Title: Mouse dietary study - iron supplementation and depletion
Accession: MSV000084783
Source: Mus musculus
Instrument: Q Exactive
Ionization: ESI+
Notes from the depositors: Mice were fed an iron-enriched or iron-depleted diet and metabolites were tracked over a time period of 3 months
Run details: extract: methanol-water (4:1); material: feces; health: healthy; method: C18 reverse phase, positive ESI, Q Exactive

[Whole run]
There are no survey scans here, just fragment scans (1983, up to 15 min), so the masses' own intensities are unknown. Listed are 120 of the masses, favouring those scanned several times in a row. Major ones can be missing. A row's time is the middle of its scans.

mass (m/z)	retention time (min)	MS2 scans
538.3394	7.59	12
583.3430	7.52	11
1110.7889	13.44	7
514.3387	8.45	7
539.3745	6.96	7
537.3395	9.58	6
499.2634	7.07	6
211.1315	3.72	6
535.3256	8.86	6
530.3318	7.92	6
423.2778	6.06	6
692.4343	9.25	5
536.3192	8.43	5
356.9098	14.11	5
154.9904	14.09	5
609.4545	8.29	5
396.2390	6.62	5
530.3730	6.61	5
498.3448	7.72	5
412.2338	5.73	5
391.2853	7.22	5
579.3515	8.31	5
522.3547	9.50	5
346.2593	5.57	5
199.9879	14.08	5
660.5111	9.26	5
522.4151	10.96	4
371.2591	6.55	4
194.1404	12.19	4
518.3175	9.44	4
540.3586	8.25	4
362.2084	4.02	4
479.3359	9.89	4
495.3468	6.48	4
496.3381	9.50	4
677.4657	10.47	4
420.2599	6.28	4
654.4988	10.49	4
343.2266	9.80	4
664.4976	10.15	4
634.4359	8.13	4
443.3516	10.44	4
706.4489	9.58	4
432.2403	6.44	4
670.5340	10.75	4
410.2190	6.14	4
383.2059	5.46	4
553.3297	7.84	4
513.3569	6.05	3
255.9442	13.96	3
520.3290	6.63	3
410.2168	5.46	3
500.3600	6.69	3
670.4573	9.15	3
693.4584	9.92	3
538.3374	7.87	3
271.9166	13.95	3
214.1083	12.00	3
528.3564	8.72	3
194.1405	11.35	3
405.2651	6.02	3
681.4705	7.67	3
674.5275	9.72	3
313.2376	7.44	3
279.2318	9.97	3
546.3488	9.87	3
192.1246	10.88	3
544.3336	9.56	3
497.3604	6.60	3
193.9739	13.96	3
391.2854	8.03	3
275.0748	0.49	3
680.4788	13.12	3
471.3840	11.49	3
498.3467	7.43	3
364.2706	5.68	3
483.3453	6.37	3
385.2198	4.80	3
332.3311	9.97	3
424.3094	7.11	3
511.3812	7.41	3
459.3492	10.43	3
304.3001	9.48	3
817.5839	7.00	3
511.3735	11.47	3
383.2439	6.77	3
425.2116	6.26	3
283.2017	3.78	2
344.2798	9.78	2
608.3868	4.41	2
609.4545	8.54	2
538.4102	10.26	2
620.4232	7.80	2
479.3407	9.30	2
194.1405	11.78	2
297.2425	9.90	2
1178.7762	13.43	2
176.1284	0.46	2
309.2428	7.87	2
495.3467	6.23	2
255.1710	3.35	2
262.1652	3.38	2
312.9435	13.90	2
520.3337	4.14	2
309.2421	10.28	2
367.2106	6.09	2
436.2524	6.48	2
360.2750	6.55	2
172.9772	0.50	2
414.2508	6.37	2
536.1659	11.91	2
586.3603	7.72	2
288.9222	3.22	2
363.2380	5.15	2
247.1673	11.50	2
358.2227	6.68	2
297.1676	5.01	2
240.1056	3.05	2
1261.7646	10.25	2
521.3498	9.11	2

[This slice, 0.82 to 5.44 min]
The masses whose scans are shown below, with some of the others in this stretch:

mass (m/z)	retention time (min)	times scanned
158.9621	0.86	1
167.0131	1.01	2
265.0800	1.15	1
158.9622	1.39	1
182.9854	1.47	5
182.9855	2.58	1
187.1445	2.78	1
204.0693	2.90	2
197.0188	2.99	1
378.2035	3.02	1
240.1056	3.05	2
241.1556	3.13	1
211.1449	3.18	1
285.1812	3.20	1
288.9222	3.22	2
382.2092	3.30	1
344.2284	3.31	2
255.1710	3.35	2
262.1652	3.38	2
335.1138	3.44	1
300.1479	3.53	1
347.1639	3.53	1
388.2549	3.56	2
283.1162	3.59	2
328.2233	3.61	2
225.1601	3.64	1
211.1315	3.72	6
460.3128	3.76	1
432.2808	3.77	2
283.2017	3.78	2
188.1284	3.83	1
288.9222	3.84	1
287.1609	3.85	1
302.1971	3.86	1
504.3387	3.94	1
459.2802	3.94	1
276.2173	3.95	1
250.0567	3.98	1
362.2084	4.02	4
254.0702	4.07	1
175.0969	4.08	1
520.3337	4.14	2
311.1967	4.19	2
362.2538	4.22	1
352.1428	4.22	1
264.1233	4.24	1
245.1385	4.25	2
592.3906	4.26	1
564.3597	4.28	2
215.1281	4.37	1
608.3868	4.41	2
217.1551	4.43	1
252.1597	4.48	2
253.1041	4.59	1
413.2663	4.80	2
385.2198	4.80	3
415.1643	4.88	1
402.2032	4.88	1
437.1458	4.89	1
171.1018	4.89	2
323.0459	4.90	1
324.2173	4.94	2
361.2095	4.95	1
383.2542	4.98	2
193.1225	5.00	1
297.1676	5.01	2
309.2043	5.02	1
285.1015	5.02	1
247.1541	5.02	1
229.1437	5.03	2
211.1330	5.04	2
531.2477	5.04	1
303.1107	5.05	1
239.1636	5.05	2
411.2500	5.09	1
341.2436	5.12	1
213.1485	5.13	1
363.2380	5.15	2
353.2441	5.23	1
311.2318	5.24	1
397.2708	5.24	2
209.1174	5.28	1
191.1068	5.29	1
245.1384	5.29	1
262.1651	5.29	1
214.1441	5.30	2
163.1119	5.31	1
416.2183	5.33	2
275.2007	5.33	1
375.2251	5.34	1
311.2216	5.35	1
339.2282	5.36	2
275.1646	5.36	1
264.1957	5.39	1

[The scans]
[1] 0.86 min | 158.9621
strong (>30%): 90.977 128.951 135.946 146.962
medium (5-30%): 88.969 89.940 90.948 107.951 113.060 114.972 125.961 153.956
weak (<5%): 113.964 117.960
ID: Likely salt cluster ion. Estimated probability 0.80.

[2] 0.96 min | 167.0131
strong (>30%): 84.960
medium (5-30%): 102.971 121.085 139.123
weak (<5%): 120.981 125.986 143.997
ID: Likely inorganic or metal-containing ion. Estimated probability 0.80.

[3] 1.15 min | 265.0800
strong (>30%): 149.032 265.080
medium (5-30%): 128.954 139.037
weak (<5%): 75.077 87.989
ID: Tentatively Thymidine, Cc1cn(C2CC(O)C(CO)O2)c(=O)[nH]c1=O (C10H14N2O5, [M+Na]+). Estimated probability 0.63. Likely class: Pyrimidine nucleosides. This scan alone may not settle the call.
Peak assignments:
- 139.037 C5H8NaO3+
- 149.032 C5H6N2NaO2+
- 265.080 precursor
Structure candidates for C10H14N2O5 [M+Na]+, most likely first:
- 0.63 Thymidine, Cc1cn(C2CC(O)C(CO)O2)c(=O)[nH]c1=O
- 0.04 Cc1cn(C2OCC(O)C2CO)c(=O)nc1O
- 0.33 other

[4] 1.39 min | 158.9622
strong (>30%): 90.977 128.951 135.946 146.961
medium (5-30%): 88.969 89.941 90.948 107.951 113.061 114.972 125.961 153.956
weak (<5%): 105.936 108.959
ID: Likely salt cluster ion. Estimated probability 0.80.

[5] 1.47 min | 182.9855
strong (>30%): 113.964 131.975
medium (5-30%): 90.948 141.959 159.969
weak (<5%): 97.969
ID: Likely inorganic or metal-containing ion. Estimated probability 0.80.

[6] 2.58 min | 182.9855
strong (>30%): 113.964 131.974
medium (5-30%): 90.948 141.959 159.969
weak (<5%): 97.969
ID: Likely inorganic or metal-containing ion. Estimated probability 0.80.

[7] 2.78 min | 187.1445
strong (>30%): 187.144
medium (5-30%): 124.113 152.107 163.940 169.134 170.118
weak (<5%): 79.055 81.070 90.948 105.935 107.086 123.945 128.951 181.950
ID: C9H19N2O2+; most likely C9H18N2O2 as [M+H]+. No structure assigned. Estimated probability 0.80.
Peak assignments:
- 79.055 C6H7+
- 81.070 C6H9+
- 107.086 C8H11+
- 124.113 C8H14N+ (CH5NO2 lost)
- 152.107 C9H14NO+ (H2O + NH3 lost)
- 169.134 C9H17N2O+ (H2O lost)
- 170.118 C9H16NO2+ (NH3 lost)
- 187.144 precursor

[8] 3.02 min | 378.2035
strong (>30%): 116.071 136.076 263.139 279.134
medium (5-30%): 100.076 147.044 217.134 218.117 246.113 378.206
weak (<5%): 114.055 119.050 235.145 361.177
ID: [M+H]+ of C19H27N3O5; a weak lead is Val-Tyr-Pro, CC(C)C(N)C(=O)NC(Cc1ccc(O)cc1)C(=O)N1CCCC1C(=O)O or something close to it. Estimated probability 0.52. Likely class: Carboxylic acids and derivatives.
Peak assignments:
- 100.076 C5H10NO+
- 116.071 C5H10NO2+
- 119.050 C8H7O+
- 136.076 C8H10NO+
- 147.044 C9H7O2+
- 217.134 C13H17N2O+
- 218.117 C13H16NO2+
- 235.145 C13H19N2O2+
- 246.113 C14H16NO3+
- 263.139 C14H19N2O3+
- 279.134 C14H19N2O4+ (C5H9NO lost)
- 378.206 precursor
Structure candidates for C19H27N3O5 [M+H]+, most likely first:
- 0.13 Val-Tyr-Pro, CC(C)C(N)C(=O)NC(Cc1ccc(O)cc1)C(=O)N1CCCC1C(=O)O
- 0.11 NCCCCC(=O)NC(Cc1ccc(O)cc1)C(=O)N1CCCC1C(=O)O (in silico)
- 0.07 Tyr-Val-Pro, CC(C)C(NC(=O)C(N)Cc1ccc(O)cc1)C(=O)N1CCCC1C(=O)O
- 0.69 other

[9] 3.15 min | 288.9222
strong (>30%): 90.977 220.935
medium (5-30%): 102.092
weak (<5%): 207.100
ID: Likely inorganic or metal-containing ion. Estimated probability 0.65.

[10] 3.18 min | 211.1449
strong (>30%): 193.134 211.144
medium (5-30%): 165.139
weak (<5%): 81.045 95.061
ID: Tentatively 8-(1H-imidazol-5-yl)octanoic acid, O=C(O)CCCCCCCc1cnc[nH]1 (C11H18N2O2, [M+H]+). Estimated probability 0.53.
Peak assignments:
- 165.139 C10H17N2+ (CH2O2 lost)
- 193.134 C11H17N2O+ (H2O lost)
- 211.144 precursor
Structure candidates for C11H18N2O2 [M+H]+, most likely first:
- 0.53 8-(1H-imidazol-5-yl)octanoic acid, O=C(O)CCCCCCCc1cnc[nH]1
- 0.47 other

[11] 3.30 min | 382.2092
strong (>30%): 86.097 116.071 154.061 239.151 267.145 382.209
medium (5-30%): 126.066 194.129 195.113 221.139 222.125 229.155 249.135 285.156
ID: By mass alone: 154.061 C6H8N3O2+, 126.066 C5H8N3O+, 116.071 C5H10NO2+, 86.097 C5H12N+. Possible markers: 86.097 (leucine or isoleucine immonium). Tentative formulas, best first: C17H28N5O5+ 0.17. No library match.

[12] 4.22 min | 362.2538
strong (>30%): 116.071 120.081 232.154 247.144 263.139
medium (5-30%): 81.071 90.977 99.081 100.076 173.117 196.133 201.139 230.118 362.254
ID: Best ion formula, uncertain: C18H36NO6+. This spectrum alone may not be enough to confirm it. Estimated probability 0.66.
Peak assignments:
- 81.071 C6H9+
- 99.081 C6H11O+
- 173.117 C9H17O3+
- 196.133 C11H18NO2+
- 232.154 C11H22NO4+
- 362.254 precursor

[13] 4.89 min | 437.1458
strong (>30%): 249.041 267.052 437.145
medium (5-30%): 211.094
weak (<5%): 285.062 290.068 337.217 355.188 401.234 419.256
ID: Tentative formulas, best first: C22H21N4O6+ 0.24. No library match.

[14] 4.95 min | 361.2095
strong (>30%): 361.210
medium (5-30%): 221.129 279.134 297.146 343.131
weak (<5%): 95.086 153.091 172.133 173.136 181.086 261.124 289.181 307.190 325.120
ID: Ion formula C18H30N2NaO4+; adduct and structure open. Another ion of the same compound would help confirm this.

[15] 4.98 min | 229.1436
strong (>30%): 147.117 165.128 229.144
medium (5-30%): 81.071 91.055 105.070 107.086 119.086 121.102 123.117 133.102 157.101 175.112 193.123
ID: Level 3: C12H20O4 | [M+H]+ | FA 12:2;O2 or isomer.
Peak assignments:
- 81.071 C6H9+
- 91.055 C7H7+
- 105.070 C8H9+
- 107.086 C8H11+
- 119.086 C9H11+
- 121.102 C9H13+
- 123.117 C9H15+
- 133.102 C10H13+
- 147.117 C11H15+
- 157.101 C12H13+
- 165.128 C11H17O+ (CH2O2 + H2O lost)
- 175.112 C12H15O+ (3 H2O lost)
- 193.123 C12H17O2+ (2 H2O lost)
- 229.144 precursor

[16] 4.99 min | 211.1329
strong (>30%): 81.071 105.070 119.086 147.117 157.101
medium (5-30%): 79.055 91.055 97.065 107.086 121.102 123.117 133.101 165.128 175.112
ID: Appears at about the same time as scan 15, and together they fit one molecule, C12H20O4, as [M+H]+ there and [M+H-H2O]+ here. The ion is then C12H19O3+.
Peak assignments:
- 79.055 C6H7+
- 81.071 C6H9+
- 91.055 C7H7+
- 97.065 C6H9O+
- 105.070 C8H9+
- 107.086 C8H11+
- 119.086 C9H11+ (C3H8O3 lost)
- 121.102 C9H13+ (C3H6O3 lost)
- 123.117 C9H15+ (C3H4O3 lost)
- 133.101 C10H13+ (C2H6O3 lost)
- 147.117 C11H15+ (CH2O2 + H2O lost)
- 157.101 C12H13+ (3 H2O lost)
- 165.128 C11H17O+ (CH2O2 lost)
- 175.112 C12H15O+ (2 H2O lost)

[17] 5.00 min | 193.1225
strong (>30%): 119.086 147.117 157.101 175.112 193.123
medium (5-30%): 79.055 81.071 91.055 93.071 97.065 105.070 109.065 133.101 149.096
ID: Appears at about the same time as scan 15, and together they fit one molecule, C12H20O4, as [M+H]+ there and [M+H-2H2O]+ here. So this ion is probably C12H17O2+.
Peak assignments:
- 79.055 C6H7+
- 81.071 C6H9+
- 91.055 C7H7+
- 93.071 C7H9+
- 97.065 C6H9O+ (C6H8O lost)
- 105.070 C8H9+ (C4H8O2 lost)
- 109.065 C7H9O+ (C5H8O lost)
- 119.086 C9H11+ (C3H6O2 lost)
- 133.101 C10H13+ (C2H4O2 lost)
- 147.117 C11H15+ (CH2O2 lost)
- 149.096 C10H13O+ (C2H4O lost)
- 157.101 C12H13+ (2 H2O lost)
- 175.112 C12H15O+ (H2O lost)
- 193.123 precursor

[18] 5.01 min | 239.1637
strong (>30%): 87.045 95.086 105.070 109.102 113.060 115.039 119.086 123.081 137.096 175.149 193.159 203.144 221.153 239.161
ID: Ion formula C14H23O3+; adduct and structure open. Estimated probability 1.00.
Peak assignments:
- 87.045 C4H7O2+
- 95.086 C7H11+
- 105.070 C8H9+
- 109.102 C8H13+
- 113.060 C6H9O2+
- 115.039 C5H7O3+
- 119.086 C9H11+
- 123.081 C8H11O+
- 137.096 C9H13O+
- 175.149 C13H19+ (CH2O2 + H2O lost)
- 193.159 C13H21O+ (CH2O2 lost)
- 203.144 C14H19O+ (2 H2O lost)
- 221.153 C14H21O2+ (H2O lost)

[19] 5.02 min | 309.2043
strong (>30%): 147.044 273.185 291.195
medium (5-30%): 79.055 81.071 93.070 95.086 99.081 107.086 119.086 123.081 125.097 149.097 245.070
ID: Ion formula C18H29O4+; adduct and structure open. Estimated probability 1.00.
Peak assignments:
- 79.055 C6H7+
- 81.071 C6H9+
- 93.070 C7H9+
- 95.086 C7H11+
- 99.081 C6H11O+
- 107.086 C8H11+
- 119.086 C9H11+
- 123.081 C8H11O+
- 125.097 C8H13O+
- 147.044 C9H7O2+
- 149.097 C10H13O+
- 273.185 C18H25O2+ (2 H2O lost)
- 291.195 C18H27O3+ (H2O lost)

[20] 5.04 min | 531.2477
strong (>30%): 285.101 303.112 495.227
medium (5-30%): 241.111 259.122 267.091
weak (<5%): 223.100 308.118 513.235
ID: Losses from the precursor: 2 H2O to 495.227. Tentative formulas, best first: C29H36N2NaO6+ 0.09. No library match.

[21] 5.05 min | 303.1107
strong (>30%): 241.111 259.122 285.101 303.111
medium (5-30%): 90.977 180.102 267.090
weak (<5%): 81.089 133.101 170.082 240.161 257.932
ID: Losses from the precursor: H2O to 285.101, 2 H2O to 267.090, CO2 to 259.122. Tentative formulas, best first: C12H20N2O5P+ 0.19; C13H20ClN2O4+ 0.10. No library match.

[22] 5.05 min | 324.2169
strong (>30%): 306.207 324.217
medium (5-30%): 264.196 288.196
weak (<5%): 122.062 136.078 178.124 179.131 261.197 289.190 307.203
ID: C18H30NO4+; most likely C18H29NO4 as [M+H]+. No structure assigned. Estimated probability 0.98.
Peak assignments:
- 264.196 C16H26NO2+ (C2H4O2 lost)
- 288.196 C18H26NO2+ (2 H2O lost)
- 306.207 C18H28NO3+ (H2O lost)
- 324.217 precursor

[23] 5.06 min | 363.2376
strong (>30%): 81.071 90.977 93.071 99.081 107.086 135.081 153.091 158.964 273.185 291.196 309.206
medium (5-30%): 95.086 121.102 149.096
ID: C18H35O7+; most likely C18H34O7 as [M+H]+. No structure assigned. Estimated probability 0.98.
Peak assignments:
- 81.071 C6H9+
- 93.071 C7H9+
- 95.086 C7H11+
- 99.081 C6H11O+
- 107.086 C8H11+
- 121.102 C9H13+
- 135.081 C9H11O+
- 149.096 C10H13O+
- 153.091 C9H13O2+
- 273.185 C18H25O2+
- 291.196 C18H27O3+
- 309.206 C18H29O4+ (3 H2O lost)

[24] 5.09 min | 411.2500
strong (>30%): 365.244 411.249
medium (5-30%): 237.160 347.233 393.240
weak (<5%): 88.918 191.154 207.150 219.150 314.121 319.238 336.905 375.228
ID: Ion formula C21H35N2O6+; adduct and structure open. Estimated probability 0.93.
Peak assignments:
- 191.154 C12H19N2+
- 219.150 C13H19N2O+
- 237.160 C13H21N2O2+
- 319.238 C19H31N2O2+ (C2H4O4 lost)
- 347.233 C20H31N2O3+ (CH2O2 + H2O lost)
- 365.244 C20H33N2O4+ (CH2O2 lost)
- 375.228 C21H31N2O4+ (2 H2O lost)
- 393.240 C21H33N2O5+ (H2O lost)
- 411.249 precursor

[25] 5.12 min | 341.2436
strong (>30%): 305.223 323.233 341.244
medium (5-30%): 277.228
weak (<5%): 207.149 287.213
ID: Ion formula C18H33N2O4+; adduct and structure open. Estimated probability 0.99.
Peak assignments:
- 207.149 C12H19N2O+
- 277.228 C17H29N2O+ (CH2O2 + H2O lost)
- 305.223 C18H29N2O2+ (2 H2O lost)
- 323.233 C18H31N2O3+ (H2O lost)
- 341.244 precursor

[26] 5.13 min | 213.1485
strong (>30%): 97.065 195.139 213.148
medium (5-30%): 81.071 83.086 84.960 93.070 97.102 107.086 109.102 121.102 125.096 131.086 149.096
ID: Ion formula C12H21O3+; adduct and structure open. Estimated probability 1.00.
Peak assignments:
- 81.071 C6H9+
- 83.086 C6H11+
- 93.070 C7H9+
- 97.065 C6H9O+
- 97.102 C7H13+
- 107.086 C8H11+
- 109.102 C8H13+
- 121.102 C9H13+ (C3H8O3 lost)
- 125.096 C8H13O+ (C4H8O2 lost)
- 131.086 C10H11+
- 149.096 C10H13O+
- 195.139 C12H19O2+ (H2O lost)
- 213.148 precursor

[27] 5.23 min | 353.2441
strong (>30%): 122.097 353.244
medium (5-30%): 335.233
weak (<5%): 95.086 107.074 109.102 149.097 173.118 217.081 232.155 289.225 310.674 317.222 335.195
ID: Best ion formula, uncertain: C19H33N2O4+. Estimated probability 0.59.
Peak assignments:
- 95.086 C7H11+
- 122.097 C8H12N+
- 232.155 C11H22NO4+
- 317.222 C19H29N2O2+ (2 H2O lost)
- 335.233 C19H31N2O3+ (H2O lost)
- 353.244 precursor

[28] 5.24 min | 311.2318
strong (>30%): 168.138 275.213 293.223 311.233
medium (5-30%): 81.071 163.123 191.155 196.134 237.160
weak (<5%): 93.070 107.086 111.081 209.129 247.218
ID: C17H31N2O3+; most likely C17H30N2O3 as [M+H]+. No structure assigned. Estimated probability 0.74.
Peak assignments:
- 81.071 C6H9+
- 163.123 C10H15N2+
- 168.138 C10H18NO+
- 191.155 C12H19N2+
- 196.134 C11H18NO2+
- 237.160 C13H21N2O2+ (C4H10O lost)
- 247.218 C16H27N2+ (CH2O2 + H2O lost)
- 275.213 C17H27N2O+ (2 H2O lost)
- 293.223 C17H29N2O2+ (H2O lost)
- 311.233 precursor

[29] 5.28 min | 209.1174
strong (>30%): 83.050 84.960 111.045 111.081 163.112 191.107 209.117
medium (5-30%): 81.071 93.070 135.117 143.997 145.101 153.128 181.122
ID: Ion formula C12H17O3+; adduct and structure open. May be an in-source fragment. Estimated probability 1.00.
Peak assignments:
- 81.071 C6H9+
- 83.050 C5H7O+
- 93.070 C7H9+
- 111.045 C6H7O2+ (C6H10O lost)
- 111.081 C7H11O+ (C5H6O2 lost)
- 135.117 C10H15+ (C2H2O3 lost)
- 145.101 C11H13+ (CH2O2 + H2O lost)
- 153.128 C10H17O+ (C2O2 lost)
- 163.112 C11H15O+ (CH2O2 lost)
- 181.122 C11H17O2+ (CO lost)
- 191.107 C12H15O2+ (H2O lost)
- 209.117 precursor

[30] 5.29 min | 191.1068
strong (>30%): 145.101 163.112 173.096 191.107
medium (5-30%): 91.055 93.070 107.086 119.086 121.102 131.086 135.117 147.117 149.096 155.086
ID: Ion formula C12H15O2+; adduct and structure open. May be an in-source fragment. Estimated probability 1.00.
Peak assignments:
- 91.055 C7H7+
- 93.070 C7H9+ (C5H6O2 lost)
- 107.086 C8H11+ (C4H4O2 lost)
- 119.086 C9H11+ (C3H4O2 lost)
- 121.102 C9H13+ (C3H2O2 lost)
- 131.086 C10H11+ (C2H4O2 lost)
- 135.117 C10H15+ (C2O2 lost)
- 145.101 C11H13+ (CH2O2 lost)
- 147.117 C11H15+ (CO2 lost)
- 149.096 C10H13O+ (C2H2O lost)
- 155.086 C12H11+ (2 H2O lost)
- 163.112 C11H15O+ (CO lost)
- 173.096 C12H13O+ (H2O lost)
- 191.107 precursor

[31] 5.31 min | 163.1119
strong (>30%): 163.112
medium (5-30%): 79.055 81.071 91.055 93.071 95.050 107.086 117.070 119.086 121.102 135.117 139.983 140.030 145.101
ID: Ion formula C11H15O+; adduct and structure open. Estimated probability 1.00.
Peak assignments:
- 79.055 C6H7+ (C5H8O lost)
- 81.071 C6H9+ (C5H6O lost)
- 91.055 C7H7+ (C4H8O lost)
- 93.071 C7H9+ (C4H6O lost)
- 95.050 C6H7O+ (C5H8 lost)
- 107.086 C8H11+ (C3H4O lost)
- 117.070 C9H9+ (C2H6O lost)
- 119.086 C9H11+ (C2H4O lost)
- 121.102 C9H13+ (C2H2O lost)
- 135.117 C10H15+ (CO lost)
- 145.101 C11H13+ (H2O lost)
- 163.112 precursor

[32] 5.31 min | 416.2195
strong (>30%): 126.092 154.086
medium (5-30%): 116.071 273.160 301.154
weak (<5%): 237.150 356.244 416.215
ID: C22H30N3O5+; most likely C22H29N3O5 as [M+H]+. No structure assigned. Estimated probability 1.00.
Peak assignments:
- 116.071 C5H10NO2+
- 126.092 C7H12NO+
- 154.086 C8H12NO2+
- 273.160 C16H21N2O2+

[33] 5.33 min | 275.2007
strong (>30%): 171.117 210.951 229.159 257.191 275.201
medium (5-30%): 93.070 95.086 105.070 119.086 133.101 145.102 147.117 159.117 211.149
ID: Ion formula C18H27O2+; adduct and structure open. Estimated probability 1.00.
Peak assignments:
- 93.070 C7H9+
- 95.086 C7H11+
- 105.070 C8H9+
- 119.086 C9H11+
- 133.101 C10H13+
- 145.102 C11H13+
- 147.117 C11H15+
- 159.117 C12H15+
- 171.117 C13H15+
- 211.149 C16H19+
- 229.159 C16H21O+ (C2H6O lost)
- 257.191 C18H25O+ (H2O lost)
- 275.201 precursor

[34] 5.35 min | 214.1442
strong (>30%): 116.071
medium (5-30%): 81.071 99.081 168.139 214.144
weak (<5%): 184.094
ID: Ion formula C11H20NO3+; adduct and structure open. Estimated probability 1.00. Likely class: Carboxylic acids and derivatives.
Peak assignments:
- 81.071 C6H9+
- 99.081 C6H11O+
- 116.071 C5H10NO2+ (C6H10O lost)
- 168.139 C10H18NO+ (CH2O2 lost)
- 214.144 precursor

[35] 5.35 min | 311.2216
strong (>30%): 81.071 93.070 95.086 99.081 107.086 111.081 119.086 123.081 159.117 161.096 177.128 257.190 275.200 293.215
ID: Ion formula C18H31O4+; adduct and structure open. Estimated probability 1.00.
Peak assignments:
- 81.071 C6H9+
- 93.070 C7H9+
- 95.086 C7H11+
- 99.081 C6H11O+
- 107.086 C8H11+
- 111.081 C7H11O+
- 119.086 C9H11+
- 123.081 C8H11O+
- 159.117 C12H15+
- 161.096 C11H13O+
- 177.128 C12H17O+
- 257.190 C18H25O+ (3 H2O lost)
- 275.200 C18H27O2+ (2 H2O lost)

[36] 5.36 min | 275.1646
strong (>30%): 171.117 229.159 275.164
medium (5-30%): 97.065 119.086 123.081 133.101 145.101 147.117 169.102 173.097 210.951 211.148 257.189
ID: Ion formula C17H23O3+; adduct and structure open. Estimated probability 1.00.
Peak assignments:
- 97.065 C6H9O+
- 119.086 C9H11+
- 123.081 C8H11O+
- 133.101 C10H13+
- 145.101 C11H13+
- 147.117 C11H15+
- 169.102 C13H13+
- 171.117 C13H15+
- 173.097 C12H13O+
- 211.148 C16H19+ (CH2O2 + H2O lost)
- 229.159 C16H21O+ (CH2O2 lost)
- 275.164 precursor

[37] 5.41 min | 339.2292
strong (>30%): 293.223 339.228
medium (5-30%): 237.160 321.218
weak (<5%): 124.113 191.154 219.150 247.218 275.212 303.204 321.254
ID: C18H31N2O4+; most likely C18H30N2O4 as [M+H]+. No structure assigned. Estimated probability 0.87.
Peak assignments:
- 191.154 C12H19N2+
- 219.150 C13H19N2O+
- 237.160 C13H21N2O2+
- 247.218 C16H27N2+ (C2H4O4 lost)
- 275.212 C17H27N2O+ (CH2O2 + H2O lost)
- 293.223 C17H29N2O2+ (CH2O2 lost)
- 321.218 C18H29N2O3+ (H2O lost)
- 339.228 precursor

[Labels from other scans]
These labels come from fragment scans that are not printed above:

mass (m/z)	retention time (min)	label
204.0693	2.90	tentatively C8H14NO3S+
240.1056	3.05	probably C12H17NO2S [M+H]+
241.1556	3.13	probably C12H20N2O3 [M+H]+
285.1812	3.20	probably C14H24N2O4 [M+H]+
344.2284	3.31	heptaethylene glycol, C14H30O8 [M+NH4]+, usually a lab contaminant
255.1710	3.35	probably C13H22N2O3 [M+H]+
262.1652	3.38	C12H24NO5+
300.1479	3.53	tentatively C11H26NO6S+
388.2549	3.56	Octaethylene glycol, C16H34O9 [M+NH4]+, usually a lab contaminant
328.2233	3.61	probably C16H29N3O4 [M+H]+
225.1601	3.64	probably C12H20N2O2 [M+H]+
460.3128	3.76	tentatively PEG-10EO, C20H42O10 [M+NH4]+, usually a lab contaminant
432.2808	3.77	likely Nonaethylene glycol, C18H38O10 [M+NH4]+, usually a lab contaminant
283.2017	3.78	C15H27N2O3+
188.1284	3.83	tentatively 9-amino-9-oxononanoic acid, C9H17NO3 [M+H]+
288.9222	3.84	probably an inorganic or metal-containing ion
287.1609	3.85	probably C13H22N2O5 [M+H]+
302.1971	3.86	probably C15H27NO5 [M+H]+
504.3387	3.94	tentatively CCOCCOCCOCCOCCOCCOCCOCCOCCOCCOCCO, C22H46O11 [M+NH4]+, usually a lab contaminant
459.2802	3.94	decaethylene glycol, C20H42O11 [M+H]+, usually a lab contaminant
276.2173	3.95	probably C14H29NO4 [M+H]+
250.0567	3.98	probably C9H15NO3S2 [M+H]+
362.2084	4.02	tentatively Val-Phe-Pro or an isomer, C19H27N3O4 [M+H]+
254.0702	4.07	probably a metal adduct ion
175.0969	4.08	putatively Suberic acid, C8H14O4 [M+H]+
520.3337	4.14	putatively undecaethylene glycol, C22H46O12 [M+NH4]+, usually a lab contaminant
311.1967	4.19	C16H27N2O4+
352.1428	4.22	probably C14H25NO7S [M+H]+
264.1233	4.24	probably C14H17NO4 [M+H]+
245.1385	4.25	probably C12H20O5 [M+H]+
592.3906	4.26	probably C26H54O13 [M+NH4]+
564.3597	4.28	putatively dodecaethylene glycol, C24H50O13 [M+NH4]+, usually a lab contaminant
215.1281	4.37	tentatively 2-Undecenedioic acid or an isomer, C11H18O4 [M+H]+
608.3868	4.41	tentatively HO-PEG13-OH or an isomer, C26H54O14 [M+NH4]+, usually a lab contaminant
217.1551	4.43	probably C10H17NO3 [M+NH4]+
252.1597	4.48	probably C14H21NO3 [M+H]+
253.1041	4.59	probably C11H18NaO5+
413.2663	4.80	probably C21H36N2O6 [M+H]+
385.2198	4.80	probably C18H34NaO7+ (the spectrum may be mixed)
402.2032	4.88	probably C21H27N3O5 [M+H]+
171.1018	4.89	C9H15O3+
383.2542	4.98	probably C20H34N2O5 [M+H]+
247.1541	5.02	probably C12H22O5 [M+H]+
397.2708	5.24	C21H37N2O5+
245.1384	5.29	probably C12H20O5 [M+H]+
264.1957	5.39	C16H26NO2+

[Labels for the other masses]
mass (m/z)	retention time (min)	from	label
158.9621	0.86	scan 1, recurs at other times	probably a salt cluster ion (perhaps background, or a peak's tail)
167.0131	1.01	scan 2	probably an inorganic or metal-containing ion
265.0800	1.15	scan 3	tentatively Thymidine, C10H14N2O5 [M+Na]+
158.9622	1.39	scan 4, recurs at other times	probably a salt cluster ion (perhaps background, or a peak's tail)
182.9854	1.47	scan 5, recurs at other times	probably an inorganic or metal-containing ion (perhaps background, or a peak's tail)
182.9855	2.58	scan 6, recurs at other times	probably an inorganic or metal-containing ion (perhaps background, or a peak's tail)
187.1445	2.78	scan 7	probably C9H18N2O2 [M+H]+
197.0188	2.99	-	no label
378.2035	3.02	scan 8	tentatively Val-Tyr-Pro or an isomer, C19H27N3O5 [M+H]+
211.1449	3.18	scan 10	tentatively 8-(1H-imidazol-5-yl)octanoic acid, C11H18N2O2 [M+H]+
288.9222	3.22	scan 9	probably an inorganic or metal-containing ion
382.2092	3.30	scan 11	no label
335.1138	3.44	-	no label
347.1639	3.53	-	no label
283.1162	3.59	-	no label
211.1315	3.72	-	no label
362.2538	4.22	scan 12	tentatively C18H36NO6+
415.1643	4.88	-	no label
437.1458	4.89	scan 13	no label
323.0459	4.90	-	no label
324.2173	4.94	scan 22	probably C18H29NO4 [M+H]+
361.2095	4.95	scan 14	probably C18H30N2NaO4+
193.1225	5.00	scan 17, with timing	probably [M+H-2H2O]+ of the molecule that gives 229.1437 (tentatively FA 12:2;O2 or an isomer)
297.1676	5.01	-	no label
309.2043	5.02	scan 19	C18H29O4+
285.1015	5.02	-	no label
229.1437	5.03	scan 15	tentatively FA 12:2;O2 or an isomer, C12H20O4 [M+H]+
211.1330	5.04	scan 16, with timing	probably [M+H-H2O]+ of the molecule that gives 229.1437 (tentatively FA 12:2;O2 or an isomer)
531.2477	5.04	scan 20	no label
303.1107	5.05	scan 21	no label
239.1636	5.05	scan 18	C14H23O3+
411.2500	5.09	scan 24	C21H35N2O6+
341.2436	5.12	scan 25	C18H33N2O4+
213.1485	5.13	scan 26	C12H21O3+
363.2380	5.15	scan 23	probably C18H34O7 [M+H]+
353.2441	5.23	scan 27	tentatively C19H33N2O4+
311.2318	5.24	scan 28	probably C17H30N2O3 [M+H]+
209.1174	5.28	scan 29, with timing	probably [M+H-2H2O]+ of the molecule that gives 245.1384 (C12H20O5)
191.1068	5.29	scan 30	C12H15O2+
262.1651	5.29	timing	probably [M+NH4]+ of the molecule that gives 245.1384 (C12H20O5)
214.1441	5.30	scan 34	C11H20NO3+
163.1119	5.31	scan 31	C11H15O+
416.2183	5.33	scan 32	probably C22H29N3O5 [M+H]+
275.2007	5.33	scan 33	C18H27O2+
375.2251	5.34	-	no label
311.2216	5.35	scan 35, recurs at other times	C18H31O4+ (perhaps background, or a peak's tail)
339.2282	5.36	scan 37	probably C18H30N2O4 [M+H]+
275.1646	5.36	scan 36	C17H23O3+

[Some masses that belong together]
- At 5.03 min, 3 masses probably come from one molecule, tentatively FA 12:2;O2 or an isomer (C12H20O4): 229.1437 [M+H]+, 211.1330 [M+H-H2O]+ and 193.1225 [M+H-2H2O]+.
- At 5.29 min, 3 masses probably come from one molecule, C12H20O5: 245.1384 [M+H]+, 262.1651 [M+NH4]+ and 209.1174 [M+H-2H2O]+.